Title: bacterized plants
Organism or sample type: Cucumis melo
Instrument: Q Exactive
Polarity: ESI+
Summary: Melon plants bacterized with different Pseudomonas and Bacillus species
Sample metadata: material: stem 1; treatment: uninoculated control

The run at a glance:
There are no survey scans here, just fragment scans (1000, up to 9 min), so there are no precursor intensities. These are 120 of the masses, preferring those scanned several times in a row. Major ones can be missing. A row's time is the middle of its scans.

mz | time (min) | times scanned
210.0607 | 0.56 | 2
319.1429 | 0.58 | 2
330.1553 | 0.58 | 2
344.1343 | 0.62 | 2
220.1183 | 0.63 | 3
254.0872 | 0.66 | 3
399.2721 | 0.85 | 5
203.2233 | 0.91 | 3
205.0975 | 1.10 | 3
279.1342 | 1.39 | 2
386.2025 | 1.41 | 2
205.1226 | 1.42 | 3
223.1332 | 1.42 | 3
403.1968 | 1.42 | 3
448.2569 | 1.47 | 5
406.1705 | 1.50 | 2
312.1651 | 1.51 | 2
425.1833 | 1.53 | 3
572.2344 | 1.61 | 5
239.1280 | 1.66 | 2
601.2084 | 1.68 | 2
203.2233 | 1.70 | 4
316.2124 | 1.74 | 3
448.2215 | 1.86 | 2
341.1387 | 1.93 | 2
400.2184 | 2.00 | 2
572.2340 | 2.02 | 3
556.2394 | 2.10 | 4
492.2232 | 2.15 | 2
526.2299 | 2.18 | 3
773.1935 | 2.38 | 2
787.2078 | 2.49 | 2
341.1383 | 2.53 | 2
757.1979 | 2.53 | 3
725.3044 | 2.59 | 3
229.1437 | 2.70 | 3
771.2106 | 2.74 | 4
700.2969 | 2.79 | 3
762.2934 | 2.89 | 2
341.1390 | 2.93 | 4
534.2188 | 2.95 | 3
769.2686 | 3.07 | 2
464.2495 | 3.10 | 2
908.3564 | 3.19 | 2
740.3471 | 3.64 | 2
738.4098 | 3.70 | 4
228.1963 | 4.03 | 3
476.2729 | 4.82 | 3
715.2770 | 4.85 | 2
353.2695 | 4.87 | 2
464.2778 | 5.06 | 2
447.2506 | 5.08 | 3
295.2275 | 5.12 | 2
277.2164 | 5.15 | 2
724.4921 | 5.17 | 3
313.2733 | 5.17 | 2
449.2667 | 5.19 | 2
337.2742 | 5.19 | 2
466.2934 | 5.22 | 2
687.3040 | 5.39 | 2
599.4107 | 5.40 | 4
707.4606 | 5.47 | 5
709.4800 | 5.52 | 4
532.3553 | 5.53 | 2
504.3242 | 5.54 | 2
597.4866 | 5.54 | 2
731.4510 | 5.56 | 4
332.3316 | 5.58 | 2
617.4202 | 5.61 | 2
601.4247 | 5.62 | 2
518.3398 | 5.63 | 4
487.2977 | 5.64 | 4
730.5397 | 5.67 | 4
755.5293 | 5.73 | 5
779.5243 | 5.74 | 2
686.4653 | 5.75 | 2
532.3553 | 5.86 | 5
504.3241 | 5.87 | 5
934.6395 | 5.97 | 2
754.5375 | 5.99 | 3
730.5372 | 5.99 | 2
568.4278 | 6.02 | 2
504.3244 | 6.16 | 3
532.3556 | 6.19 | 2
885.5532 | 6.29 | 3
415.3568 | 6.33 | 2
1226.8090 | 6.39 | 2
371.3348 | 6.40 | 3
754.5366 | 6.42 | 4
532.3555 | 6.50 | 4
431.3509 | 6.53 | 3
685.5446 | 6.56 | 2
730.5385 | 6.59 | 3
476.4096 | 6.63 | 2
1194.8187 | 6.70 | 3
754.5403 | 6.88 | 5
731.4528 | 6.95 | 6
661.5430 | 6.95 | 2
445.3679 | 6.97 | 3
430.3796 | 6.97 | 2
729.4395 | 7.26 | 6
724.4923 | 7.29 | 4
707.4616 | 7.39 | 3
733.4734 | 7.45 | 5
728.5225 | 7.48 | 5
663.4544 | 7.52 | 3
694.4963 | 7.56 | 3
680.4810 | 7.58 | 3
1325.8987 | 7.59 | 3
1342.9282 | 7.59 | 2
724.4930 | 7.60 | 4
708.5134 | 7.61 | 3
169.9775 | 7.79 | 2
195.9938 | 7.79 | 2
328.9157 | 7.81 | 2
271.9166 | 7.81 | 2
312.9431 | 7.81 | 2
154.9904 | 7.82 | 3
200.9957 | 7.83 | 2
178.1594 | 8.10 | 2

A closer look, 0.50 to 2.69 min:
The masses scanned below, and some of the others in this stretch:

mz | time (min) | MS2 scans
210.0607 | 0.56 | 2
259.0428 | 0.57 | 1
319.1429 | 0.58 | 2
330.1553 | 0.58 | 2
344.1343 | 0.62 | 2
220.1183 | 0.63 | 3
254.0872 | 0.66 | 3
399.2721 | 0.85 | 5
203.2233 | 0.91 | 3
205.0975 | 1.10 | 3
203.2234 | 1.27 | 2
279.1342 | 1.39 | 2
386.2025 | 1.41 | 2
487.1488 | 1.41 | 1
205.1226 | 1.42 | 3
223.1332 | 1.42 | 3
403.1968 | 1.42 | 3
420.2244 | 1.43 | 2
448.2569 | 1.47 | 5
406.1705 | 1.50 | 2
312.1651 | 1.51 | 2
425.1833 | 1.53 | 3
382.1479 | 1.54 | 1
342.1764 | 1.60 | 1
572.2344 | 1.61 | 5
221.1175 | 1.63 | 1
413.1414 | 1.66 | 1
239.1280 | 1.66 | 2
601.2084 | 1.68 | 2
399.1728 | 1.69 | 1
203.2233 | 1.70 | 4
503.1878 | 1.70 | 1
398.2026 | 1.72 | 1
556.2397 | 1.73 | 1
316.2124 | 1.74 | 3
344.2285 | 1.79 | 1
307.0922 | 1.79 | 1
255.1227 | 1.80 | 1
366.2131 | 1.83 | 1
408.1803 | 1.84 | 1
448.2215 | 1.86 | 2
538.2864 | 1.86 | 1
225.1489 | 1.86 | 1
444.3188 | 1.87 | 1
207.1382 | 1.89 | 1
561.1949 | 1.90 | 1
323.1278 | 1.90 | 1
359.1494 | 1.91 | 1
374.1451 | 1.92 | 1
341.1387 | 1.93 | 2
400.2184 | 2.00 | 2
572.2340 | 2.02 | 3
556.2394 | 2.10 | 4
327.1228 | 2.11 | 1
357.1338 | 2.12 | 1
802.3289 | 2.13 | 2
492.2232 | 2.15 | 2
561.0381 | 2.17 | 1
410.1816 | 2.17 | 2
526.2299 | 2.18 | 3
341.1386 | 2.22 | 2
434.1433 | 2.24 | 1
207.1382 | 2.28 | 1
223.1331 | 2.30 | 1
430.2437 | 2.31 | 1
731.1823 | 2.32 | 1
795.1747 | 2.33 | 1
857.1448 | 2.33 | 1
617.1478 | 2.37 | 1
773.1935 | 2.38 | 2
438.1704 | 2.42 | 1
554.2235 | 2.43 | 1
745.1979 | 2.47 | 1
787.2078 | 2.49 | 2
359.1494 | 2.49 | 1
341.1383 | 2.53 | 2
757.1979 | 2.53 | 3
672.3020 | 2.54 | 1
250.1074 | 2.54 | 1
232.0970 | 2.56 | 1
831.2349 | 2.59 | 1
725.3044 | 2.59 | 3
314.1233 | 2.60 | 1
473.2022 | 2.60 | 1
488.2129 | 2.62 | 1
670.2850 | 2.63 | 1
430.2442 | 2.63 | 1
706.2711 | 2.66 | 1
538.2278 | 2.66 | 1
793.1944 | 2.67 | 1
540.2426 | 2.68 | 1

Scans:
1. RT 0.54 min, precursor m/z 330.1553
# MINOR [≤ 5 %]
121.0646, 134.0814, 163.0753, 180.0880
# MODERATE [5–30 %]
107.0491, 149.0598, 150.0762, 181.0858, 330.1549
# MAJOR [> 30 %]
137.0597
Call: Precursor ion composition C15H24NO7+; no structure assigned.
Peak formulas, by exact mass:
  m/z 330.1549 C15H24NO7+ precursor
  m/z 181.0858 C10H13O3+
  m/z 163.0753 C10H11O2+
  m/z 150.0762 C5H12NO4+
  m/z 149.0598 C9H9O2+
  m/z 137.0597 C8H9O2+
  m/z 107.0491 C7H7O+

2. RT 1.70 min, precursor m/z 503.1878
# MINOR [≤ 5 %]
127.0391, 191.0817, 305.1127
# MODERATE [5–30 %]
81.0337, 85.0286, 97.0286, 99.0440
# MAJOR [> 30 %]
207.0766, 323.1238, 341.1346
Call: C21H31N2O12+; most likely C21H30N2O12 as [M+H]+. No structure assigned. (p = 0.94).
Peak formulas, by exact mass:
  m/z 341.1346 C15H21N2O7+
  m/z 323.1238 C15H19N2O6+
  m/z 305.1127 C15H17N2O5+
  m/z 207.0766 C10H11N2O3+
  m/z 127.0391 C6H7O3+
  m/z 99.0440 C5H7O2+
  m/z 97.0286 C5H5O2+
  m/z 85.0286 C4H5O2+
  m/z 81.0337 C5H5O+

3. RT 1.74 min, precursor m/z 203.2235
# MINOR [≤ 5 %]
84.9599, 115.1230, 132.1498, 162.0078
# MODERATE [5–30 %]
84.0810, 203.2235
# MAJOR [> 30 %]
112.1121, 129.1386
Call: [M+H]+ of C10H26N4: Spermine, NCCCNCCCCNCCCN. (p = 0.92). Likely class: Organonitrogen compounds.
Candidates for C10H26N4 [M+H]+, with the chance of each:
  Spermine, NCCCNCCCCNCCCN, p=92%
  something else, p=8%
Peak formulas, by exact mass:
  m/z 203.2235 C10H27N4+ precursor
  m/z 129.1386 C7H17N2+ (C3H10N2 lost)
  m/z 84.0810 C5H10N+

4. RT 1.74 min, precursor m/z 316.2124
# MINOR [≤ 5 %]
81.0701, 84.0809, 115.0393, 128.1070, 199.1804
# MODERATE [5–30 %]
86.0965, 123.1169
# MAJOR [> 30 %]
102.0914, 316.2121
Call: C16H30NO5+; most likely C16H29NO5 as [M+H]+. No structure assigned. (p = 0.90). Likely class: Fatty Acyls.
Candidates for C16H29NO5 [M+H]+, with the chance of each:
  COC(=O)CCC(=O)OCCN1C(C)(C)CC(O)CC1(C)C, p=11%
  CC1(C)CC(OC(=O)CCCC(=O)O)CC(C)(C)N1CCO (in silico), p=3%
  COC(=O)CCC(=O)OC1CC(C)(C)N(CCO)C(C)(C)C1 (in silico), p=3%
  something else, p=83%
Peak formulas, by exact mass:
  m/z 316.2121 C16H30NO5+ precursor
  m/z 128.1070 C7H14NO+
  m/z 123.1169 C9H15+
  m/z 102.0914 C5H12NO+
  m/z 86.0965 C5H12N+
  m/z 84.0809 C5H10N+
  m/z 81.0701 C6H9+

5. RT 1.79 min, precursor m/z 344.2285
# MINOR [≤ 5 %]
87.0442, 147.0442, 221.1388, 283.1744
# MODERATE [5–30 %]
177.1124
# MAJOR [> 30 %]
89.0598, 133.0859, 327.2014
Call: [M+NH4]+ of C14H30O8: heptaethylene glycol, OCCOCCOCCOCCOCCOCCOCCO. (p = 0.96).
Candidates for C14H30O8 [M+NH4]+, with the chance of each:
  heptaethylene glycol, OCCOCCOCCOCCOCCOCCOCCO, p=96%
  something else, p=4%
Peak formulas, by exact mass:
  m/z 327.2014 C14H31O8+ (NH3 lost)
  m/z 177.1124 C8H17O4+
  m/z 147.0442 C9H7O2+
  m/z 133.0859 C6H13O3+
  m/z 89.0598 C4H9O2+
  m/z 87.0442 C4H7O2+

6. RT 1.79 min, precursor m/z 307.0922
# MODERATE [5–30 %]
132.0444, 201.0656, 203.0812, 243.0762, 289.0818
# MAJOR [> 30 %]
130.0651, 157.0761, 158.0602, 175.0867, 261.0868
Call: C14H15N2O6+; most likely C14H14N2O6 as [M+H]+. No structure assigned. (p = 0.98).
Peak formulas, by exact mass:
  m/z 289.0818 C14H13N2O5+ (H2O lost)
  m/z 261.0868 C13H13N2O4+ (CH2O2 lost)
  m/z 243.0762 C13H11N2O3+ (CH2O2 + H2O lost)
  m/z 203.0812 C11H11N2O2+
  m/z 201.0656 C11H9N2O2+
  m/z 175.0867 C10H11N2O+
  m/z 158.0602 C10H8NO+
  m/z 157.0761 C10H9N2+
  m/z 132.0444 C8H6NO+
  m/z 130.0651 C9H8N+

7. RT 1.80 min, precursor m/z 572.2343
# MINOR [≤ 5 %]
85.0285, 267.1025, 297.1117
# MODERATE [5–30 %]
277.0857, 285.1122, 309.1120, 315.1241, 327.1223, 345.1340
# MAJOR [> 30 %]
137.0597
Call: C26H38NO13+; most likely C26H34O13 as [M+NH4]+. No structure assigned. (p = 1.00).
Candidates for C26H34O13 [M+NH4]+, with the chance of each:
  COc1cc(C2OCC(O)(Cc3ccc(OC4OC(CO)C(O)C(O)C4O)c(OC)c3)C2(O)CO)ccc1O, p=6%
  COc1cc(CC2(O)COC(c3ccc(OC4OC(CO)C(O)C(O)C4O)c(OC)c3)C2(O)CO)ccc1O, p=4%
  something else, p=90%
Peak formulas, by exact mass:
  m/z 345.1340 C19H21O6+
  m/z 315.1241 C18H19O5+
  m/z 309.1120 C19H17O4+
  m/z 297.1117 C18H17O4+
  m/z 285.1122 C17H17O4+
  m/z 277.0857 C18H13O3+
  m/z 267.1025 C17H15O3+
  m/z 137.0597 C8H9O2+
  m/z 85.0285 C4H5O2+

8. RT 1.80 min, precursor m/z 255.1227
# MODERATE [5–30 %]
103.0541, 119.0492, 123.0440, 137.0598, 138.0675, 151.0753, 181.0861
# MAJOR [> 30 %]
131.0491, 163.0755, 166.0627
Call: C13H19O5+; most likely C13H18O5 as [M+H]+. No structure assigned. (p = 0.90).
Peak formulas, by exact mass:
  m/z 181.0861 C10H13O3+ (C3H6O2 lost)
  m/z 166.0627 C9H10O3+•
  m/z 163.0755 C10H11O2+ (C3H8O3 lost)
  m/z 151.0753 C9H11O2+
  m/z 138.0675 C8H10O2+•
  m/z 137.0598 C8H9O2+
  m/z 131.0491 C9H7O+
  m/z 123.0440 C7H7O2+
  m/z 119.0492 C8H7O+
  m/z 103.0541 C8H7+

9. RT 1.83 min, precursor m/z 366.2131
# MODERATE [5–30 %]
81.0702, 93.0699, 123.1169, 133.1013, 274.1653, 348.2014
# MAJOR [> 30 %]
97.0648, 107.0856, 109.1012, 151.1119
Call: Ion formula probably C16H32NO8+. (p = 0.66).
Peak formulas, by exact mass:
  m/z 348.2014 C16H30NO7+ (H2O lost)
  m/z 274.1653 C13H24NO5+ (C3H8O3 lost)
  m/z 151.1119 C10H15O+
  m/z 133.1013 C10H13+
  m/z 123.1169 C9H15+
  m/z 109.1012 C8H13+
  m/z 107.0856 C8H11+
  m/z 97.0648 C6H9O+
  m/z 93.0699 C7H9+
  m/z 81.0702 C6H9+

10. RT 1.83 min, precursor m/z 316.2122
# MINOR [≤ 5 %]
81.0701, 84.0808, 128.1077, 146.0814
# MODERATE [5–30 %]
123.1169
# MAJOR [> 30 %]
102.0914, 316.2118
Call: C16H30NO5+; most likely C16H29NO5 as [M+H]+. No structure assigned. (p = 0.91). Likely class: Fatty Acyls.
Candidates for C16H29NO5 [M+H]+, with the chance of each:
  COC(=O)CCC(=O)OCCN1C(C)(C)CC(O)CC1(C)C, p=11%
  CC1(C)CC(OC(=O)CCCC(=O)O)CC(C)(C)N1CCO (in silico), p=3%
  COC(=O)CCC(=O)OC1CC(C)(C)N(CCO)C(C)(C)C1 (in silico), p=3%
  something else, p=83%
Peak formulas, by exact mass:
  m/z 316.2118 C16H30NO5+ precursor
  m/z 123.1169 C9H15+
  m/z 102.0914 C5H12NO+

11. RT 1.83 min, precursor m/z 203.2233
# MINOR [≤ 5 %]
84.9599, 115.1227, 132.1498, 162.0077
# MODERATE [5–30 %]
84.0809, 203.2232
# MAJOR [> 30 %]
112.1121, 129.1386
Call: [M+H]+ of C10H26N4: Spermine, NCCCNCCCCNCCCN. (p = 0.91). Likely class: Organonitrogen compounds.
Candidates for C10H26N4 [M+H]+, with the chance of each:
  Spermine, NCCCNCCCCNCCCN, p=91%
  something else, p=9%
Peak formulas, by exact mass:
  m/z 203.2232 C10H27N4+ precursor
  m/z 129.1386 C7H17N2+ (C3H10N2 lost)
  m/z 115.1227 C6H15N2+ (C4H12N2 lost)
  m/z 84.0809 C5H10N+

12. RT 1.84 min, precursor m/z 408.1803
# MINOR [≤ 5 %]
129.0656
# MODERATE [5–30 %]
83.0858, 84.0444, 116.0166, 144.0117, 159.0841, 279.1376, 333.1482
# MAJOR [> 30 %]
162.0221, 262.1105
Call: C16H30N3O7S+; most likely C16H29N3O7S as [M+H]+. No structure assigned. (p = 1.00). Likely class: Carboxylic acids and derivatives.
Peak formulas, by exact mass:
  m/z 333.1482 C14H25N2O5S+ (C2H5NO2 lost)
  m/z 279.1376 C11H23N2O4S+
  m/z 262.1105 C11H20NO4S+
  m/z 162.0221 C5H8NO3S+
  m/z 159.0841 C8H15OS+
  m/z 144.0117 C5H6NO2S+
  m/z 116.0166 C4H6NOS+
  m/z 84.0444 C4H6NO+
  m/z 83.0858 C6H11+

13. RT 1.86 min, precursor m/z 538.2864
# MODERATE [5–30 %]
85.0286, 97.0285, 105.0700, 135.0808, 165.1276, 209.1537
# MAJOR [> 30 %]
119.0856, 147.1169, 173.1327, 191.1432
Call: C24H44NO12+; most likely C24H40O12 as [M+NH4]+. No structure assigned. (p = 0.99).
Peak formulas, by exact mass:
  m/z 209.1537 C13H21O2+
  m/z 191.1432 C13H19O+
  m/z 173.1327 C13H17+
  m/z 165.1276 C11H17O+
  m/z 147.1169 C11H15+
  m/z 135.0808 C9H11O+
  m/z 119.0856 C9H11+
  m/z 105.0700 C8H9+
  m/z 97.0285 C5H5O2+
  m/z 85.0286 C4H5O2+

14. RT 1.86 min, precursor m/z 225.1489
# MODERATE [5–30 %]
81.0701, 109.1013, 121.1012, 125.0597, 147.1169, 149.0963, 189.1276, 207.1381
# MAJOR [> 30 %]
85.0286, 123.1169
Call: Ion formula C13H21O3+; adduct and structure open. (p = 1.00).
Peak formulas, by exact mass:
  m/z 207.1381 C13H19O2+ (H2O lost)
  m/z 189.1276 C13H17O+ (2 H2O lost)
  m/z 149.0963 C10H13O+ (C3H8O2 lost)
  m/z 147.1169 C11H15+ (C2H6O3 lost)
  m/z 125.0597 C7H9O2+
  m/z 123.1169 C9H15+
  m/z 121.1012 C9H13+
  m/z 109.1013 C8H13+
  m/z 85.0286 C4H5O2+
  m/z 81.0701 C6H9+

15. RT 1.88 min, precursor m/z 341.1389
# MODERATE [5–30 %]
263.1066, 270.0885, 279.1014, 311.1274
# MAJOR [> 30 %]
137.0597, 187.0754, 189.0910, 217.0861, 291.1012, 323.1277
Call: Ion formula C20H21O5+; adduct and structure open. (p = 1.00).
Peak formulas, by exact mass:
  m/z 323.1277 C20H19O4+ (H2O lost)
  m/z 311.1274 C19H19O4+ (CH2O lost)
  m/z 291.1012 C19H15O3+
  m/z 279.1014 C18H15O3+ (C2H6O2 lost)
  m/z 270.0885 C16H14O4+•
  m/z 263.1066 C18H15O2+ (C2H6O3 lost)
  m/z 217.0861 C13H13O3+
  m/z 189.0910 C12H13O2+
  m/z 187.0754 C12H11O2+
  m/z 137.0597 C8H9O2+

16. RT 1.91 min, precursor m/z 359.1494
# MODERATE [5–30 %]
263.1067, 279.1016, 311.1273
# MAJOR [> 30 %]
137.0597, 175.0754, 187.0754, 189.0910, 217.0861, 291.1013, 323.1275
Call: pinoresinol, C20H22O6, [M+H]+, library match (level 2). SMILES COc1cc(C2OCC3C(c4ccc(O)c(OC)c4)OCC23)ccc1O.
Peak formulas, by exact mass:
  m/z 323.1275 C20H19O4+ (2 H2O lost)
  m/z 311.1273 C19H19O4+ (CH4O2 lost)
  m/z 291.1013 C19H15O3+
  m/z 279.1016 C18H15O3+
  m/z 263.1067 C18H15O2+
  m/z 217.0861 C13H13O3+
  m/z 189.0910 C12H13O2+
  m/z 187.0754 C12H11O2+
  m/z 175.0754 C11H11O2+
  m/z 137.0597 C8H9O2+

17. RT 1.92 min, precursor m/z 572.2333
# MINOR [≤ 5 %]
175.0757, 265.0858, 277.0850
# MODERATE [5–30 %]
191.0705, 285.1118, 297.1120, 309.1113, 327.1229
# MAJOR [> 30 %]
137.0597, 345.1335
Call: C26H38NO13+; most likely C26H34O13 as [M+NH4]+. No structure assigned. (p = 0.99).
Candidates for C26H34O13 [M+NH4]+, with the chance of each:
  COc1cc(C2OCC(O)(Cc3ccc(OC4OC(CO)C(O)C(O)C4O)c(OC)c3)C2(O)CO)ccc1O, p=6%
  COc1cc(CC2(O)COC(c3ccc(OC4OC(CO)C(O)C(O)C4O)c(OC)c3)C2(O)CO)ccc1O, p=4%
  something else, p=90%
Peak formulas, by exact mass:
  m/z 345.1335 C19H21O6+
  m/z 309.1113 C19H17O4+
  m/z 297.1120 C18H17O4+
  m/z 285.1118 C17H17O4+
  m/z 277.0850 C18H13O3+
  m/z 265.0858 C17H13O3+
  m/z 191.0705 C11H11O3+
  m/z 175.0757 C11H11O2+
  m/z 137.0597 C8H9O2+

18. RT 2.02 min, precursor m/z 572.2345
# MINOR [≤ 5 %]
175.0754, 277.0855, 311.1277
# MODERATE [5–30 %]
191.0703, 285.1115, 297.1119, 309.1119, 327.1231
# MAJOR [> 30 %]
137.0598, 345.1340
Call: C26H38NO13+; most likely C26H34O13 as [M+NH4]+. No structure assigned. (p = 1.00).
Candidates for C26H34O13 [M+NH4]+, with the chance of each:
  COc1cc(C2OCC(O)(Cc3ccc(OC4OC(CO)C(O)C(O)C4O)c(OC)c3)C2(O)CO)ccc1O, p=6%
  COc1cc(CC2(O)COC(c3ccc(OC4OC(CO)C(O)C(O)C4O)c(OC)c3)C2(O)CO)ccc1O, p=4%
  something else, p=90%
Peak formulas, by exact mass:
  m/z 345.1340 C19H21O6+
  m/z 311.1277 C19H19O4+
  m/z 309.1119 C19H17O4+
  m/z 297.1119 C18H17O4+
  m/z 285.1115 C17H17O4+
  m/z 191.0703 C11H11O3+
  m/z 175.0754 C11H11O2+
  m/z 137.0598 C8H9O2+

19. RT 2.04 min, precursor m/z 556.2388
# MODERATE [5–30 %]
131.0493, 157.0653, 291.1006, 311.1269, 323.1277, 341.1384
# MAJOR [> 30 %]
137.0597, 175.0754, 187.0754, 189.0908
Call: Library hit: COc1cc(C(O)C2COC(c3ccc(OC4OC(CO)C(O)C(O)C4O)c(OC)c3)C2CO)ccc1O; C26H34O12; [M+NH4]+. Isomers are not excluded.
Peak formulas, by exact mass:
  m/z 291.1006 C19H15O3+
  m/z 189.0908 C12H13O2+
  m/z 187.0754 C12H11O2+
  m/z 175.0754 C11H11O2+
  m/z 157.0653 C11H9O+
  m/z 137.0597 C8H9O2+

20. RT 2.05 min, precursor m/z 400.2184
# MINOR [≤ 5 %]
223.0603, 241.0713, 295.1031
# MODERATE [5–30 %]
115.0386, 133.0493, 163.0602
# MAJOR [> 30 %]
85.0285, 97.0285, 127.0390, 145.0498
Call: C16H34NO10+; most likely C16H30O10 as [M+NH4]+. No structure assigned. (p = 0.99). Likely class: Fatty Acyls.
Candidates for C16H30O10 [M+NH4]+, with the chance of each:
  CC(C)CCOC1OC(COC2OCC(O)C(O)C2O)C(O)C(O)C1O, p=13%
  CCCCCOC1OC(COC2OCC(O)C(O)C2O)C(O)C(O)C1O (in silico), p=7%
  something else, p=80%
Peak formulas, by exact mass:
  m/z 163.0602 C6H11O5+
  m/z 145.0498 C6H9O4+
  m/z 133.0493 C5H9O4+
  m/z 127.0390 C6H7O3+
  m/z 115.0386 C5H7O3+
  m/z 97.0285 C5H5O2+
  m/z 85.0285 C4H5O2+

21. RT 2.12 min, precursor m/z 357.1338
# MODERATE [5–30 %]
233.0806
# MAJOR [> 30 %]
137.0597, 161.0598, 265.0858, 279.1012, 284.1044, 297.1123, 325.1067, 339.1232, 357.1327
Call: Ion formula C20H21O6+; adduct and structure open. (p = 1.00).
Peak formulas, by exact mass:
  m/z 357.1327 C20H21O6+ precursor
  m/z 339.1232 C20H19O5+ (H2O lost)
  m/z 325.1067 C19H17O5+ (CH4O lost)
  m/z 297.1123 C18H17O4+ (C2H4O2 lost)
  m/z 284.1044 C17H16O4+•
  m/z 279.1012 C18H15O3+ (C2H6O3 lost)
  m/z 265.0858 C17H13O3+ (C3H8O3 lost)
  m/z 233.0806 C13H13O4+
  m/z 161.0598 C10H9O2+
  m/z 137.0597 C8H9O2+

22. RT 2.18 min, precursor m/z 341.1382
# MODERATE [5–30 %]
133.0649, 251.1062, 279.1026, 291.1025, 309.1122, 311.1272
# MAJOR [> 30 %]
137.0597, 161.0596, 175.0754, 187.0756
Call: Ion formula C20H21O5+; adduct and structure open. (p = 1.00).
Peak formulas, by exact mass:
  m/z 311.1272 C19H19O4+ (CH2O lost)
  m/z 309.1122 C19H17O4+ (CH4O lost)
  m/z 291.1025 C19H15O3+
  m/z 279.1026 C18H15O3+ (C2H6O2 lost)
  m/z 251.1062 C17H15O2+ (C3H6O3 lost)
  m/z 187.0756 C12H11O2+
  m/z 175.0754 C11H11O2+
  m/z 161.0596 C10H9O2+
  m/z 137.0597 C8H9O2+
  m/z 133.0649 C9H9O+

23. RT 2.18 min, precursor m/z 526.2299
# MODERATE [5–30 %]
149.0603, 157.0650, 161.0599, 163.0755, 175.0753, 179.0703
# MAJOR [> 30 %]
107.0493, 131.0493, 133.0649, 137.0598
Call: C25H36NO11+; most likely C25H32O11 as [M+NH4]+. No structure assigned. (p = 0.97).
Peak formulas, by exact mass:
  m/z 179.0703 C10H11O3+
  m/z 175.0753 C11H11O2+
  m/z 163.0755 C10H11O2+
  m/z 161.0599 C10H9O2+
  m/z 157.0650 C11H9O+
  m/z 149.0603 C9H9O2+
  m/z 137.0598 C8H9O2+
  m/z 133.0649 C9H9O+
  m/z 131.0493 C9H7O+
  m/z 107.0493 C7H7O+

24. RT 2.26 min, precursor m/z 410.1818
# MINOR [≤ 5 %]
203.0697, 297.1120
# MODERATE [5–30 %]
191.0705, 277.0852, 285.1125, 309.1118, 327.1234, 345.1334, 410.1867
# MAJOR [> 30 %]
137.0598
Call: C20H28NO8+; most likely C20H24O8 as [M+NH4]+. No structure assigned. (p = 0.95).
Candidates for C20H24O8 [M+NH4]+, with the chance of each:
  Massoniresinol, COc1cc(CC2(O)COC(c3ccc(O)c(OC)c3)C2(O)CO)ccc1O, p=9%
  COc1cc(C2Oc3c(OC)cc(C(O)C(O)CO)cc3C2CO)ccc1O, p=6%
  something else, p=85%
Peak formulas, by exact mass:
  m/z 345.1334 C19H21O6+
  m/z 327.1234 C19H19O5+
  m/z 309.1118 C19H17O4+
  m/z 297.1120 C18H17O4+
  m/z 285.1125 C17H17O4+
  m/z 277.0852 C18H13O3+
  m/z 203.0697 C12H11O3+
  m/z 191.0705 C11H11O3+
  m/z 137.0598 C8H9O2+

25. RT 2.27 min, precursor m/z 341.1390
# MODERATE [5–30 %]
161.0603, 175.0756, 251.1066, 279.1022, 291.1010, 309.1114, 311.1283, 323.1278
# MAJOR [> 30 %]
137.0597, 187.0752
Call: Ion formula C20H21O5+; adduct and structure open. (p = 1.00).
Peak formulas, by exact mass:
  m/z 323.1278 C20H19O4+ (H2O lost)
  m/z 311.1283 C19H19O4+ (CH2O lost)
  m/z 309.1114 C19H17O4+ (CH4O lost)
  m/z 291.1010 C19H15O3+
  m/z 279.1022 C18H15O3+ (C2H6O2 lost)
  m/z 251.1066 C17H15O2+ (C3H6O3 lost)
  m/z 187.0752 C12H11O2+
  m/z 175.0756 C11H11O2+
  m/z 161.0603 C10H9O2+
  m/z 137.0597 C8H9O2+

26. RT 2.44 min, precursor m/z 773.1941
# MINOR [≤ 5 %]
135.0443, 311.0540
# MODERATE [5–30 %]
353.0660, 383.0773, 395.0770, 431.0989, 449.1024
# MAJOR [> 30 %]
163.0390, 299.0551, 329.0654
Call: C36H37O19+; most likely C36H36O19 as [M+H]+. No structure assigned. (p = 0.98). Likely class: Flavonoids.
Candidates for C36H36O19 [M+H]+, with the chance of each:
  O=C(C=Cc1ccc(O)c(O)c1)OCC1OC(OC2C(c3c(O)cc4oc(-c5ccc(O)c(O)c5)cc(=O)c4c3O)OC(CO)C(O)C2O)C(O)C(O)C1O (in silico), p=14%
  O=C(C=Cc1ccc(O)c(O)c1)OCC1OC(Oc2cc3oc(-c4ccc(O)c(O)c4)cc(=O)c3c(O)c2C2OC(CO)C(O)C(O)C2O)C(O)C(O)C1O (in silico), p=6%
  something else, p=80%
Peak formulas, by exact mass:
  m/z 431.0989 C21H19O10+
  m/z 395.0770 C21H15O8+
  m/z 383.0773 C20H15O8+
  m/z 353.0660 C19H13O7+
  m/z 329.0654 C17H13O7+
  m/z 311.0540 C17H11O6+
  m/z 299.0551 C16H11O6+
  m/z 163.0390 C9H7O3+
  m/z 135.0443 C8H7O2+

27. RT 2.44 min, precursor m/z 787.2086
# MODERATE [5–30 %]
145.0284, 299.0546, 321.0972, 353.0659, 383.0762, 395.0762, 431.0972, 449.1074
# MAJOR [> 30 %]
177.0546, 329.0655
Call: [M+H]+ of C37H38O19: COc1cc(C=CC(=O)OCC2OC(OC3C(c4c(O)cc5oc(-c6ccc(O)c(O)c6)cc(=O)c5c4O)OC(CO)C(O)C3O)C(O)C(O)C2O)ccc1O, or an isomer much like it. (p = 0.99). Likely class: Flavonoids.
Candidates for C37H38O19 [M+H]+, with the chance of each:
  COc1cc(C=CC(=O)OCC2OC(OC3C(c4c(O)cc5oc(-c6ccc(O)c(O)c6)cc(=O)c5c4O)OC(CO)C(O)C3O)C(O)C(O)C2O)ccc1O, p=19%
  7-O-(6-feruoylglucosyl)isoorientin, COc1cc(C=CC(=O)OCC2OC(Oc3cc4oc(-c5ccc(O)c(O)c5)cc(=O)c4c(O)c3C3OC(CO)C(O)C(O)C3O)C(O)C(O)C2O)ccc1O, p=8%
  something else, p=73%
Peak formulas, by exact mass:
  m/z 449.1074 C21H21O11+
  m/z 431.0972 C21H19O10+
  m/z 395.0762 C21H15O8+
  m/z 383.0762 C20H15O8+
  m/z 353.0659 C19H13O7+
  m/z 329.0655 C17H13O7+
  m/z 321.0972 C16H17O7+
  m/z 299.0546 C16H11O6+
  m/z 177.0546 C10H9O3+
  m/z 145.0284 C9H5O2+

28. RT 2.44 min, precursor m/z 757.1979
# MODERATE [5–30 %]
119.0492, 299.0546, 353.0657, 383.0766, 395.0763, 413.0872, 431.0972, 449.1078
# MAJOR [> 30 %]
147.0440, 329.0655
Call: [M+H]+ of C36H36O18: Isoorientin 2''-[p-coumaroyl-(->6)-glucoside], O=C(C=Cc1ccc(O)cc1)OCC1OC(OC2C(c3c(O)cc4oc(-c5ccc(O)c(O)c5)cc(=O)c4c3O)OC(CO)C(O)C2O)C(O)C(O)C1O, or an isomer much like it. (p = 0.99). Likely class: Flavonoids.
Candidates for C36H36O18 [M+H]+, with the chance of each:
  Isoorientin 2''-[p-coumaroyl-(->6)-glucoside], O=C(C=Cc1ccc(O)cc1)OCC1OC(OC2C(c3c(O)cc4oc(-c5ccc(O)c(O)c5)cc(=O)c4c3O)OC(CO)C(O)C2O)C(O)C(O)C1O, p=10%
  O=C(C=Cc1ccc(O)cc1)OCC1OC(Oc2cc3oc(-c4ccc(O)c(O)c4)cc(=O)c3c(O)c2C2OC(CO)C(O)C(O)C2O)C(O)C(O)C1O (in silico), p=7%
  something else, p=83%
Peak formulas, by exact mass:
  m/z 449.1078 C21H21O11+
  m/z 431.0972 C21H19O10+
  m/z 413.0872 C21H17O9+
  m/z 395.0763 C21H15O8+
  m/z 383.0766 C20H15O8+
  m/z 353.0657 C19H13O7+
  m/z 329.0655 C17H13O7+
  m/z 299.0546 C16H11O6+
  m/z 147.0440 C9H7O2+
  m/z 119.0492 C8H7O+

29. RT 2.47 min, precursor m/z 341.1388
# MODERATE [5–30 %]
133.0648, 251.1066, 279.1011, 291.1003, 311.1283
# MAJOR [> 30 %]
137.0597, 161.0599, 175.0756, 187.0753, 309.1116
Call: Ion formula C20H21O5+; adduct and structure open. (p = 1.00).
Peak formulas, by exact mass:
  m/z 311.1283 C19H19O4+ (CH2O lost)
  m/z 309.1116 C19H17O4+ (CH4O lost)
  m/z 279.1011 C18H15O3+ (C2H6O2 lost)
  m/z 251.1066 C17H15O2+ (C3H6O3 lost)
  m/z 187.0753 C12H11O2+
  m/z 175.0756 C11H11O2+
  m/z 161.0599 C10H9O2+
  m/z 137.0597 C8H9O2+
  m/z 133.0648 C9H9O+

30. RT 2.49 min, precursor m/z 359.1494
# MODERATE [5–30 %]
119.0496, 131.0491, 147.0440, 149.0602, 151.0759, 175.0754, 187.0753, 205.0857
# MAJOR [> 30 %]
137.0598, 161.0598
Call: Ion formula C20H23O6+; adduct and structure open. (p = 1.00).
Peak formulas, by exact mass:
  m/z 205.0857 C12H13O3+
  m/z 187.0753 C12H11O2+
  m/z 175.0754 C11H11O2+
  m/z 161.0598 C10H9O2+
  m/z 151.0759 C9H11O2+
  m/z 149.0602 C9H9O2+
  m/z 147.0440 C9H7O2+
  m/z 137.0598 C8H9O2+
  m/z 131.0491 C9H7O+
  m/z 119.0496 C8H7O+

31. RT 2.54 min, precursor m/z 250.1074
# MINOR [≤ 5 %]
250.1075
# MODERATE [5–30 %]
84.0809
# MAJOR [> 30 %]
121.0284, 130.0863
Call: C13H16NO4+; most likely C13H15NO4 as [M+H]+. No structure assigned. (p = 0.98).
Candidates for C13H15NO4 [M+H]+, with the chance of each:
  1-(4-hydroxybenzoyl)piperidine-2-carboxylic acid, O=C(O)C1CCCCN1C(=O)c1ccc(O)cc1, p=12%
  1-(4-hydroxybenzoyl)-2-methylpyrrolidine-2-carboxylic acid, CC1(C(=O)O)CCCN1C(=O)c1ccc(O)cc1, p=5%
  something else, p=83%
Peak formulas, by exact mass:
  m/z 250.1075 C13H16NO4+ precursor
  m/z 130.0863 C6H12NO2+
  m/z 121.0284 C7H5O2+
  m/z 84.0809 C5H10N+

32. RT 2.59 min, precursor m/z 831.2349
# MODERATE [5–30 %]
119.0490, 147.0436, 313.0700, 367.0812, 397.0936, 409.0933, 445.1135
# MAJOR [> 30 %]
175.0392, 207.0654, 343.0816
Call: C39H43O20+; most likely C39H42O20 as [M+H]+. No structure assigned. (p = 1.00).
Candidates for C39H42O20 [M+H]+, with the chance of each:
  7-O-(6-sinapoylglucosyl)isoscoparin, COc1cc(-c2cc(=O)c3c(O)c(C4OC(CO)C(O)C(O)C4O)c(OC4OC(COC(=O)C=Cc5cc(OC)c(O)c(OC)c5)C(O)C(O)C4O)cc3o2)ccc1O, p=22%
  COc1cc(-c2cc(=O)c3c(O)c(C4OC(CO)C(O)C(O)C4OC4OC(COC(=O)C=Cc5cc(OC)c(O)c(OC)c5)C(O)C(O)C4O)c(O)cc3o2)ccc1O (in silico), p=12%
  something else, p=66%
Peak formulas, by exact mass:
  m/z 445.1135 C22H21O10+
  m/z 409.0933 C22H17O8+
  m/z 397.0936 C21H17O8+
  m/z 367.0812 C20H15O7+
  m/z 343.0816 C18H15O7+
  m/z 313.0700 C17H13O6+
  m/z 207.0654 C11H11O4+
  m/z 175.0392 C10H7O3+
  m/z 147.0436 C9H7O2+
  m/z 119.0490 C8H7O+

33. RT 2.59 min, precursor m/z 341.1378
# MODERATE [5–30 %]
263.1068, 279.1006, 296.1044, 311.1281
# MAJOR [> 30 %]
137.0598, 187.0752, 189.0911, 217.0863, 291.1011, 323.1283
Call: Ion formula C20H21O5+; adduct and structure open. (p = 1.00).
Peak formulas, by exact mass:
  m/z 323.1283 C20H19O4+ (H2O lost)
  m/z 311.1281 C19H19O4+ (CH2O lost)
  m/z 296.1044 C18H16O4+•
  m/z 291.1011 C19H15O3+
  m/z 279.1006 C18H15O3+ (C2H6O2 lost)
  m/z 263.1068 C18H15O2+ (C2H6O3 lost)
  m/z 217.0863 C13H13O3+
  m/z 189.0911 C12H13O2+
  m/z 187.0752 C12H11O2+
  m/z 137.0598 C8H9O2+

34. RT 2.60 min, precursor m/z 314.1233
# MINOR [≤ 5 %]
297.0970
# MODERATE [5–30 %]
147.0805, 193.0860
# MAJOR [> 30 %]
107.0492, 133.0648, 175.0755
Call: Ion formula C14H20NO7+; adduct and structure open. (p = 0.94).
Peak formulas, by exact mass:
  m/z 193.0860 C11H13O3+
  m/z 175.0755 C11H11O2+
  m/z 147.0805 C10H11O+
  m/z 133.0648 C9H9O+
  m/z 107.0492 C7H7O+

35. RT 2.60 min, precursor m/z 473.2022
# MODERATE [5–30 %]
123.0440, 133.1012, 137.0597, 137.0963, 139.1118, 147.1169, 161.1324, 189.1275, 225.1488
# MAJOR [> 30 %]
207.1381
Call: Ion formula C22H33O11+; adduct and structure open. (p = 0.99).
Peak formulas, by exact mass:
  m/z 225.1488 C13H21O3+
  m/z 207.1381 C13H19O2+
  m/z 189.1275 C13H17O+
  m/z 161.1324 C12H17+
  m/z 147.1169 C11H15+
  m/z 139.1118 C9H15O+
  m/z 137.0963 C9H13O+
  m/z 137.0597 C8H9O2+
  m/z 133.1012 C10H13+
  m/z 123.0440 C7H7O2+

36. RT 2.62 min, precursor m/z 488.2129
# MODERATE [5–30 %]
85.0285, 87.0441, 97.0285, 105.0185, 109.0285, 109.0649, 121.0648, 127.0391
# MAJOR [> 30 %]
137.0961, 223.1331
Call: C22H34NO11+; most likely C22H30O11 as [M+NH4]+. No structure assigned. (p = 0.97).
Peak formulas, by exact mass:
  m/z 223.1331 C13H19O3+
  m/z 137.0961 C9H13O+
  m/z 127.0391 C6H7O3+
  m/z 121.0648 C8H9O+
  m/z 109.0649 C7H9O+
  m/z 109.0285 C6H5O2+
  m/z 105.0185 C3H5O4+
  m/z 97.0285 C5H5O2+
  m/z 87.0441 C4H7O2+
  m/z 85.0285 C4H5O2+

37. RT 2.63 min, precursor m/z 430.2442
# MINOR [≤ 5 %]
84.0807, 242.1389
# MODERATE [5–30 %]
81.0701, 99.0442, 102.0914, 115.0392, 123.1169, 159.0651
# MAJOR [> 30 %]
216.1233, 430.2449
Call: Ion formula C21H36NO8+; adduct and structure open. (p = 0.99). Likely class: Carboxylic acids and derivatives.
Peak formulas, by exact mass:
  m/z 430.2449 C21H36NO8+ precursor
  m/z 216.1233 C10H18NO4+
  m/z 159.0651 C7H11O4+
  m/z 123.1169 C9H15+
  m/z 115.0392 C5H7O3+
  m/z 102.0914 C5H12NO+
  m/z 99.0442 C5H7O2+
  m/z 81.0701 C6H9+

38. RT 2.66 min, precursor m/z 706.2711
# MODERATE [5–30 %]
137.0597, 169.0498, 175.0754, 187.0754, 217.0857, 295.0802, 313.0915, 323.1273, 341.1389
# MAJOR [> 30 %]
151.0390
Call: C34H44NO15+; most likely C34H40O15 as [M+NH4]+. No structure assigned. (p = 0.99).
Candidates for C34H40O15 [M+NH4]+, with the chance of each:
  COc1cc(C(=O)OCC2OC(Oc3ccc(C4OCC(C(O)c5ccc(O)c(OC)c5)C4CO)cc3OC)C(O)C(O)C2O)ccc1O (in silico), p=9%
  COc1cc(C(=O)OCC2OC(Oc3ccc(C(O)C4COC(c5ccc(O)c(OC)c5)C4CO)cc3OC)C(O)C(O)C2O)ccc1O (in silico), p=7%
  something else, p=84%
Peak formulas, by exact mass:
  m/z 341.1389 C20H21O5+
  m/z 323.1273 C20H19O4+
  m/z 313.0915 C14H17O8+
  m/z 295.0802 C14H15O7+
  m/z 217.0857 C13H13O3+
  m/z 187.0754 C12H11O2+
  m/z 175.0754 C11H11O2+
  m/z 169.0498 C8H9O4+
  m/z 151.0390 C8H7O3+
  m/z 137.0597 C8H9O2+

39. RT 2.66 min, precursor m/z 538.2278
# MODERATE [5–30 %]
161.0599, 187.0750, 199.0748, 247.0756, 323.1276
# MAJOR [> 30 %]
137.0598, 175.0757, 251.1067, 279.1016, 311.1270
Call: C26H32O11, [M+NH4]+: Dehydrodiconiferyl alcohol 4-O-beta-D-glucopyranoside or an isomer (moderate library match). O(C)c1cc(C2Oc3c(OC)cc(C=CCO)cc3C2CO)ccc1OC1OC(CO)C(O)C(O)C1O. Belongs to Phenylpropanoids and polyketides / 2-arylbenzofuran flavonoids.
Peak formulas, by exact mass:
  m/z 311.1270 C19H19O4+
  m/z 279.1016 C18H15O3+
  m/z 251.1067 C17H15O2+
  m/z 247.0756 C17H11O2+
  m/z 199.0748 C13H11O2+
  m/z 187.0750 C12H11O2+
  m/z 175.0757 C11H11O2+
  m/z 161.0599 C10H9O2+
  m/z 137.0598 C8H9O2+

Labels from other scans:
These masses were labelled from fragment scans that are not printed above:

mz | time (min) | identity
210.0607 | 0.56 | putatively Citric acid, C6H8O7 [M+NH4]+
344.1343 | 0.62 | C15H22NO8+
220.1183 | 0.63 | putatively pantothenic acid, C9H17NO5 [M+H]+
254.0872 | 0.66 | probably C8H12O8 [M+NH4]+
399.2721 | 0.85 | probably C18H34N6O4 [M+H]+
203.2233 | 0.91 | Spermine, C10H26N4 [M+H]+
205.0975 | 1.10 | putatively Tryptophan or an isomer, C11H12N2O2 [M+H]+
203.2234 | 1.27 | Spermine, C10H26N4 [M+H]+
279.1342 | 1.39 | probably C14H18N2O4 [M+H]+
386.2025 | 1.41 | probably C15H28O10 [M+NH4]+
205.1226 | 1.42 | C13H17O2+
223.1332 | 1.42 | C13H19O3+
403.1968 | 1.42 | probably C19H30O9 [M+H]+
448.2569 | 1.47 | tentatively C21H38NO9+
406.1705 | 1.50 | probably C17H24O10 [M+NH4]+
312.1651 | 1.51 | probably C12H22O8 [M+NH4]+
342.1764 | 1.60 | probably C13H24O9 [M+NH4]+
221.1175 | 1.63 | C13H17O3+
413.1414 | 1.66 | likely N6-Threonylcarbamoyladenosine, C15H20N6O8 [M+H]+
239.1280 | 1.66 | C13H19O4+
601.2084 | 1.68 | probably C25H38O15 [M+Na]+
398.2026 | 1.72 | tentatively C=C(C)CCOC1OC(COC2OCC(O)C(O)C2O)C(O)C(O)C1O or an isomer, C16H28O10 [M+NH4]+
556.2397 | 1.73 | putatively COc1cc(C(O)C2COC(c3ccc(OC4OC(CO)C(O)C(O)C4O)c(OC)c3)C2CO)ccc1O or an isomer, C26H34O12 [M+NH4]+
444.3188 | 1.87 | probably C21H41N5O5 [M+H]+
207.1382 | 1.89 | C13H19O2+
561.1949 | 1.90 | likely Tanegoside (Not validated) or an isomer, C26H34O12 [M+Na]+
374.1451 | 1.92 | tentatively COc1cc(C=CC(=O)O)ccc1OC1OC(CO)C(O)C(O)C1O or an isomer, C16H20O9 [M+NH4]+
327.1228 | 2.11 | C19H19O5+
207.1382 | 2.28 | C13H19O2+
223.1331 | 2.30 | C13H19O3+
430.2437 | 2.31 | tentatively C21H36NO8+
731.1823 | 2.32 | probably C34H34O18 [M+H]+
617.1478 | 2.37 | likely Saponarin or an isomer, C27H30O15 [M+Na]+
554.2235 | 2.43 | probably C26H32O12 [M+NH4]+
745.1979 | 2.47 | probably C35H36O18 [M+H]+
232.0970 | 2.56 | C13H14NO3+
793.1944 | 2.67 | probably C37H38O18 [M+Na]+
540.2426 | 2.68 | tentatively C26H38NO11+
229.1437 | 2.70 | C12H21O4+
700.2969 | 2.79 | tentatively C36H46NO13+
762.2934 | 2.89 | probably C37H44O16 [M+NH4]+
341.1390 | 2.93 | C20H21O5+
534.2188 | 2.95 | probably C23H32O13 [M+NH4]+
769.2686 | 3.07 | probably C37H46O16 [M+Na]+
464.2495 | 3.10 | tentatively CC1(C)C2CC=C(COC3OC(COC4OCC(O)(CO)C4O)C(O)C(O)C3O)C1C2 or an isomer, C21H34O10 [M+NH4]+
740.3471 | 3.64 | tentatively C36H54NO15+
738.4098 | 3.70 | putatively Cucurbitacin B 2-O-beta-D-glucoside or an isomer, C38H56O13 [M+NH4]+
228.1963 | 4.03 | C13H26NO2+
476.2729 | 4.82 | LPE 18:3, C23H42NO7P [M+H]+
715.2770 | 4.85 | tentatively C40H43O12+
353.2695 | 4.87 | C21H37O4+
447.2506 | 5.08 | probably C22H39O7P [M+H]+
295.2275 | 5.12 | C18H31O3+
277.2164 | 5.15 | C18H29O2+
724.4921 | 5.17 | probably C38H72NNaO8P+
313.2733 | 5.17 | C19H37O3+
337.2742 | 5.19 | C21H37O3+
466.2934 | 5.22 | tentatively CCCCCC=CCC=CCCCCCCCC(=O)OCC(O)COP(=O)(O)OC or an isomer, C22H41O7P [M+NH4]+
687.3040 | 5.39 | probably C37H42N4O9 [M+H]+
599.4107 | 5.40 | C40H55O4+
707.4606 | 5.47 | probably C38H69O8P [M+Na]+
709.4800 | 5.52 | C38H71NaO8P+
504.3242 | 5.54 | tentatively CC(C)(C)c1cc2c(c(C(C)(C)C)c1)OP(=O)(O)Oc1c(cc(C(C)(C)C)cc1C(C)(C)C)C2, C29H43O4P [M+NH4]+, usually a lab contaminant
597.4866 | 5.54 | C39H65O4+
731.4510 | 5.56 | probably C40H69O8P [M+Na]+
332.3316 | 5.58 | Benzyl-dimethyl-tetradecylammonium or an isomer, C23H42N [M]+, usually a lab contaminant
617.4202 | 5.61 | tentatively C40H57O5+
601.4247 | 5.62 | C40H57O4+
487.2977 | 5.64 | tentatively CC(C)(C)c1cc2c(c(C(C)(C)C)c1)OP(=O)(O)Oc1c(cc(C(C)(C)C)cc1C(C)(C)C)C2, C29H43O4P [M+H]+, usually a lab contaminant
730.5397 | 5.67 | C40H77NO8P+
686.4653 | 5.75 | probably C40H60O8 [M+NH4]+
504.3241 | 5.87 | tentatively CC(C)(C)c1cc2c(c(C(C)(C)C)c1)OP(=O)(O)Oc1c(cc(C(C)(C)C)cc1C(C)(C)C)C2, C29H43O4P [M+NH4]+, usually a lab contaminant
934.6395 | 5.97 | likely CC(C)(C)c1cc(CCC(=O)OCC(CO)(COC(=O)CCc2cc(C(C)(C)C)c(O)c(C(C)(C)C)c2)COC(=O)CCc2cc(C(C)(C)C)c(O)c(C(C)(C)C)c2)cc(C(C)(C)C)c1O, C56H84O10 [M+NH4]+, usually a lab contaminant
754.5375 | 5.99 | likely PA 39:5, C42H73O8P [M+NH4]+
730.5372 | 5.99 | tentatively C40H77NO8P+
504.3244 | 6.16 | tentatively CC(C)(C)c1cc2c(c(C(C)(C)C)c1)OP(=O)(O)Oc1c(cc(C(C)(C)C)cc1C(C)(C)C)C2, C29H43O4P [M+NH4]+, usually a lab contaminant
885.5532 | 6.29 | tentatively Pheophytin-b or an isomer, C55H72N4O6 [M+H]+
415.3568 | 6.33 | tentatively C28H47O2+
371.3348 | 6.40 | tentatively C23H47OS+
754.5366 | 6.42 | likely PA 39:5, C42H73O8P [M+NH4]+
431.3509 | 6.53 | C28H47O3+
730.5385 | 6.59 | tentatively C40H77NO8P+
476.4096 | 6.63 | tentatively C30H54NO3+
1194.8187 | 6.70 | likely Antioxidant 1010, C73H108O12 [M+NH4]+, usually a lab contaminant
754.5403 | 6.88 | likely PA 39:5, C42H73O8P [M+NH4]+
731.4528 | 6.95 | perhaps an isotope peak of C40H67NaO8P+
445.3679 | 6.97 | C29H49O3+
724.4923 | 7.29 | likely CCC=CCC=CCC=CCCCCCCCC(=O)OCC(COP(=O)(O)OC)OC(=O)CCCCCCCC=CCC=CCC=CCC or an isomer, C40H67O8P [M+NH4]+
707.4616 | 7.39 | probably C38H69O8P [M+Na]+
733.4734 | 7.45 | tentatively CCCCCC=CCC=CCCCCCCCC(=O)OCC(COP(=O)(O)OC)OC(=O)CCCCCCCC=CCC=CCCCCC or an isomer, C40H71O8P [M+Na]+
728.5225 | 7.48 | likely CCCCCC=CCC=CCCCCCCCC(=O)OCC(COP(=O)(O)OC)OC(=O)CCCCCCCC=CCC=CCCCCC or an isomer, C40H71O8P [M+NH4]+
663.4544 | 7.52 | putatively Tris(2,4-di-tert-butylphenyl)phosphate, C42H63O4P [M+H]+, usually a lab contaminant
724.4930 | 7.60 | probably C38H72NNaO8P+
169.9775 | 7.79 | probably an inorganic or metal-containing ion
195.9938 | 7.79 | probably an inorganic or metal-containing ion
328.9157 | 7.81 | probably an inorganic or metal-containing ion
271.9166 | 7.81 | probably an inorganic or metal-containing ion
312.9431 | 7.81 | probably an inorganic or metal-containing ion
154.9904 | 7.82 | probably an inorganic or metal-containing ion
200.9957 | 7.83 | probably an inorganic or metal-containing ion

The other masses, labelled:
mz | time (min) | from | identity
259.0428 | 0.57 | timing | probably [M+Na]+ of the molecule that gives 254.0872 (C8H12O8)
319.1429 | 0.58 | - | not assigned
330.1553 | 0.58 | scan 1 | C15H24NO7+
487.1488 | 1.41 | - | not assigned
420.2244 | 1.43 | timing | probably [M+NH4]+ of the molecule that gives 403.1968 (C19H30O9)
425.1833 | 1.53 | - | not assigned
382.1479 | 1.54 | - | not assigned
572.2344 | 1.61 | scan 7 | probably C26H34O13 [M+NH4]+
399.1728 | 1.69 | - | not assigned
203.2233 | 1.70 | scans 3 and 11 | Spermine, C10H26N4 [M+H]+
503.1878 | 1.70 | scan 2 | probably C21H30N2O12 [M+H]+
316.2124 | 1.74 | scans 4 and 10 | probably C16H29NO5 [M+H]+
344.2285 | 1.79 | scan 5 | heptaethylene glycol, C14H30O8 [M+NH4]+, usually a lab contaminant
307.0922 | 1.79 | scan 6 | probably C14H14N2O6 [M+H]+
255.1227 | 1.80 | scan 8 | probably C13H18O5 [M+H]+
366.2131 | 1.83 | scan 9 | tentatively C16H32NO8+
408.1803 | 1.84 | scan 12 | probably C16H29N3O7S [M+H]+
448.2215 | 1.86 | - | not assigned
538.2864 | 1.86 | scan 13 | probably C24H40O12 [M+NH4]+
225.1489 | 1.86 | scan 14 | C13H21O3+
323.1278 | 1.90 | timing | probably [M+H-2H2O]+ of the molecule that gives 359.1494 (putatively pinoresinol)
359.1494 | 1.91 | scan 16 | putatively pinoresinol, C20H22O6 [M+H]+
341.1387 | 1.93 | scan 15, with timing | probably [M+H-H2O]+ of the molecule that gives 359.1494 (putatively pinoresinol)
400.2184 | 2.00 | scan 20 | probably C16H30O10 [M+NH4]+
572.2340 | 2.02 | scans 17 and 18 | probably C26H34O13 [M+NH4]+
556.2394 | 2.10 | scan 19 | putatively COc1cc(C(O)C2COC(c3ccc(OC4OC(CO)C(O)C(O)C4O)c(OC)c3)C2CO)ccc1O or an isomer, C26H34O12 [M+NH4]+
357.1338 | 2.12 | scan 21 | C20H21O6+
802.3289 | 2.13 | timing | probably [2M+NH4]+ of the molecule that gives 410.1816 (C20H24O8)
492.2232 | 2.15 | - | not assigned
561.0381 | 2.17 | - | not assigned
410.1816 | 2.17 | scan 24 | probably C20H24O8 [M+NH4]+
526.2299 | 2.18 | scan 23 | probably C25H32O11 [M+NH4]+
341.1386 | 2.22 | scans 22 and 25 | C20H21O5+
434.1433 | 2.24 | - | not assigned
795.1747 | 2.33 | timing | probably [M+Na]+ of the molecule that gives 773.1935 (C36H36O19)
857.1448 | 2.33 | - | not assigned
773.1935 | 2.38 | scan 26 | probably C36H36O19 [M+H]+
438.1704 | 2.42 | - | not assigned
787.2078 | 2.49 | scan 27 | COc1cc(C=CC(=O)OCC2OC(OC3C(c4c(O)cc5oc(-c6ccc(O)c(O)c6)cc(=O)c5c4O)OC(CO)C(O)C3O)C(O)C(O)C2O)ccc1O or an isomer, C37H38O19 [M+H]+
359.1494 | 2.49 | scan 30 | C20H23O6+
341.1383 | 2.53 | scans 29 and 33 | C20H21O5+
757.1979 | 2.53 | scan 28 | Isoorientin 2''-[p-coumaroyl-(->6)-glucoside] or an isomer, C36H36O18 [M+H]+
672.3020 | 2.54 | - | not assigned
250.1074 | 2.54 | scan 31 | probably C13H15NO4 [M+H]+
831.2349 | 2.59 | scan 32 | probably C39H42O20 [M+H]+
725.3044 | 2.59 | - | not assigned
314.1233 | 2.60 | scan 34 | C14H20NO7+
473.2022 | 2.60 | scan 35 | C22H33O11+
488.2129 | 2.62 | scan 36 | probably C22H30O11 [M+NH4]+
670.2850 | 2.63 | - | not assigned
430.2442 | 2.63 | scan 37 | C21H36NO8+
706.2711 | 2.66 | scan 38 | probably C34H40O15 [M+NH4]+
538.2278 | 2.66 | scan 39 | tentatively Dehydrodiconiferyl alcohol 4-O-beta-D-glucopyranoside or an isomer, C26H32O11 [M+NH4]+
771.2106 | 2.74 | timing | probably [M+H]+ of the molecule that gives 793.1944 (C37H38O18)
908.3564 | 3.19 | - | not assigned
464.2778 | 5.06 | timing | probably [M+NH4]+ of the molecule that gives 447.2506 (C22H39O7P)
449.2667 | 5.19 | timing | probably [M+H]+ of the molecule that gives 466.2934 (tentatively CCCCCC=CCC=CCCCCCCCC(=O)OCC(O)COP(=O)(O)OC or an isomer)
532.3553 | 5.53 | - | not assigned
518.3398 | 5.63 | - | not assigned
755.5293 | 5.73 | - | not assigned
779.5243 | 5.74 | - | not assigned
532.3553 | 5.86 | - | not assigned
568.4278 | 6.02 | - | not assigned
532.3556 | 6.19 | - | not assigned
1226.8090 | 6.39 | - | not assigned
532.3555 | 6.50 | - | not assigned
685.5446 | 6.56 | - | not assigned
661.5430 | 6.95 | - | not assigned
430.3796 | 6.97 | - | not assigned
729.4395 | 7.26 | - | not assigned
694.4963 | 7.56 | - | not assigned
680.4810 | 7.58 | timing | probably [M+NH4]+ of the molecule that gives 663.4544 (putatively Tris(2,4-di-tert-butylphenyl)phosphate), usually a lab contaminant
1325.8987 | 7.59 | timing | probably [2M+H]+ of the molecule that gives 663.4544 (putatively Tris(2,4-di-tert-butylphenyl)phosphate), usually a lab contaminant
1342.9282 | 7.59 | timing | probably [2M+NH4]+ of the molecule that gives 663.4544 (putatively Tris(2,4-di-tert-butylphenyl)phosphate), usually a lab contaminant
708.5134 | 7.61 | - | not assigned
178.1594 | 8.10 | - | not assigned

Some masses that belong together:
- At 0.66 min, 2 masses probably come from one molecule, C8H12O8: 254.0872 [M+NH4]+ and 259.0428 [M+Na]+.
- At 1.42 min, 2 masses probably come from one molecule, C19H30O9: 403.1968 [M+H]+ and 420.2244 [M+NH4]+.
- At 1.91 min, 3 masses probably come from one molecule, putatively pinoresinol (C20H22O6): 359.1494 [M+H]+, 341.1387 [M+H-H2O]+ and 323.1278 [M+H-2H2O]+.
- At 2.17 min, 2 masses probably come from one molecule, C20H24O8: 410.1816 [M+NH4]+ and 802.3289 [2M+NH4]+.
- At 2.38 min, 2 masses probably come from one molecule, C36H36O19: 773.1935 [M+H]+ and 795.1747 [M+Na]+.
- At 2.67 min, 2 masses probably come from one molecule, C37H38O18: 793.1944 [M+Na]+ and 771.2106 [M+H]+.
- At 5.08 min, 2 masses probably come from one molecule, C22H39O7P: 447.2506 [M+H]+ and 464.2778 [M+NH4]+.
- At 5.22 min, 2 masses probably come from one molecule, tentatively CCCCCC=CCC=CCCCCCCCC(=O)OCC(O)COP(=O)(O)OC or an isomer (C22H41O7P): 466.2934 [M+NH4]+ and 449.2667 [M+H]+.
- At 7.52 min, 4 masses probably come from one molecule, putatively Tris(2,4-di-tert-butylphenyl)phosphate (C42H63O4P), usually a lab contaminant: 663.4544 [M+H]+, 680.4810 [M+NH4]+, 1325.8987 [2M+H]+ and 1342.9282 [2M+NH4]+.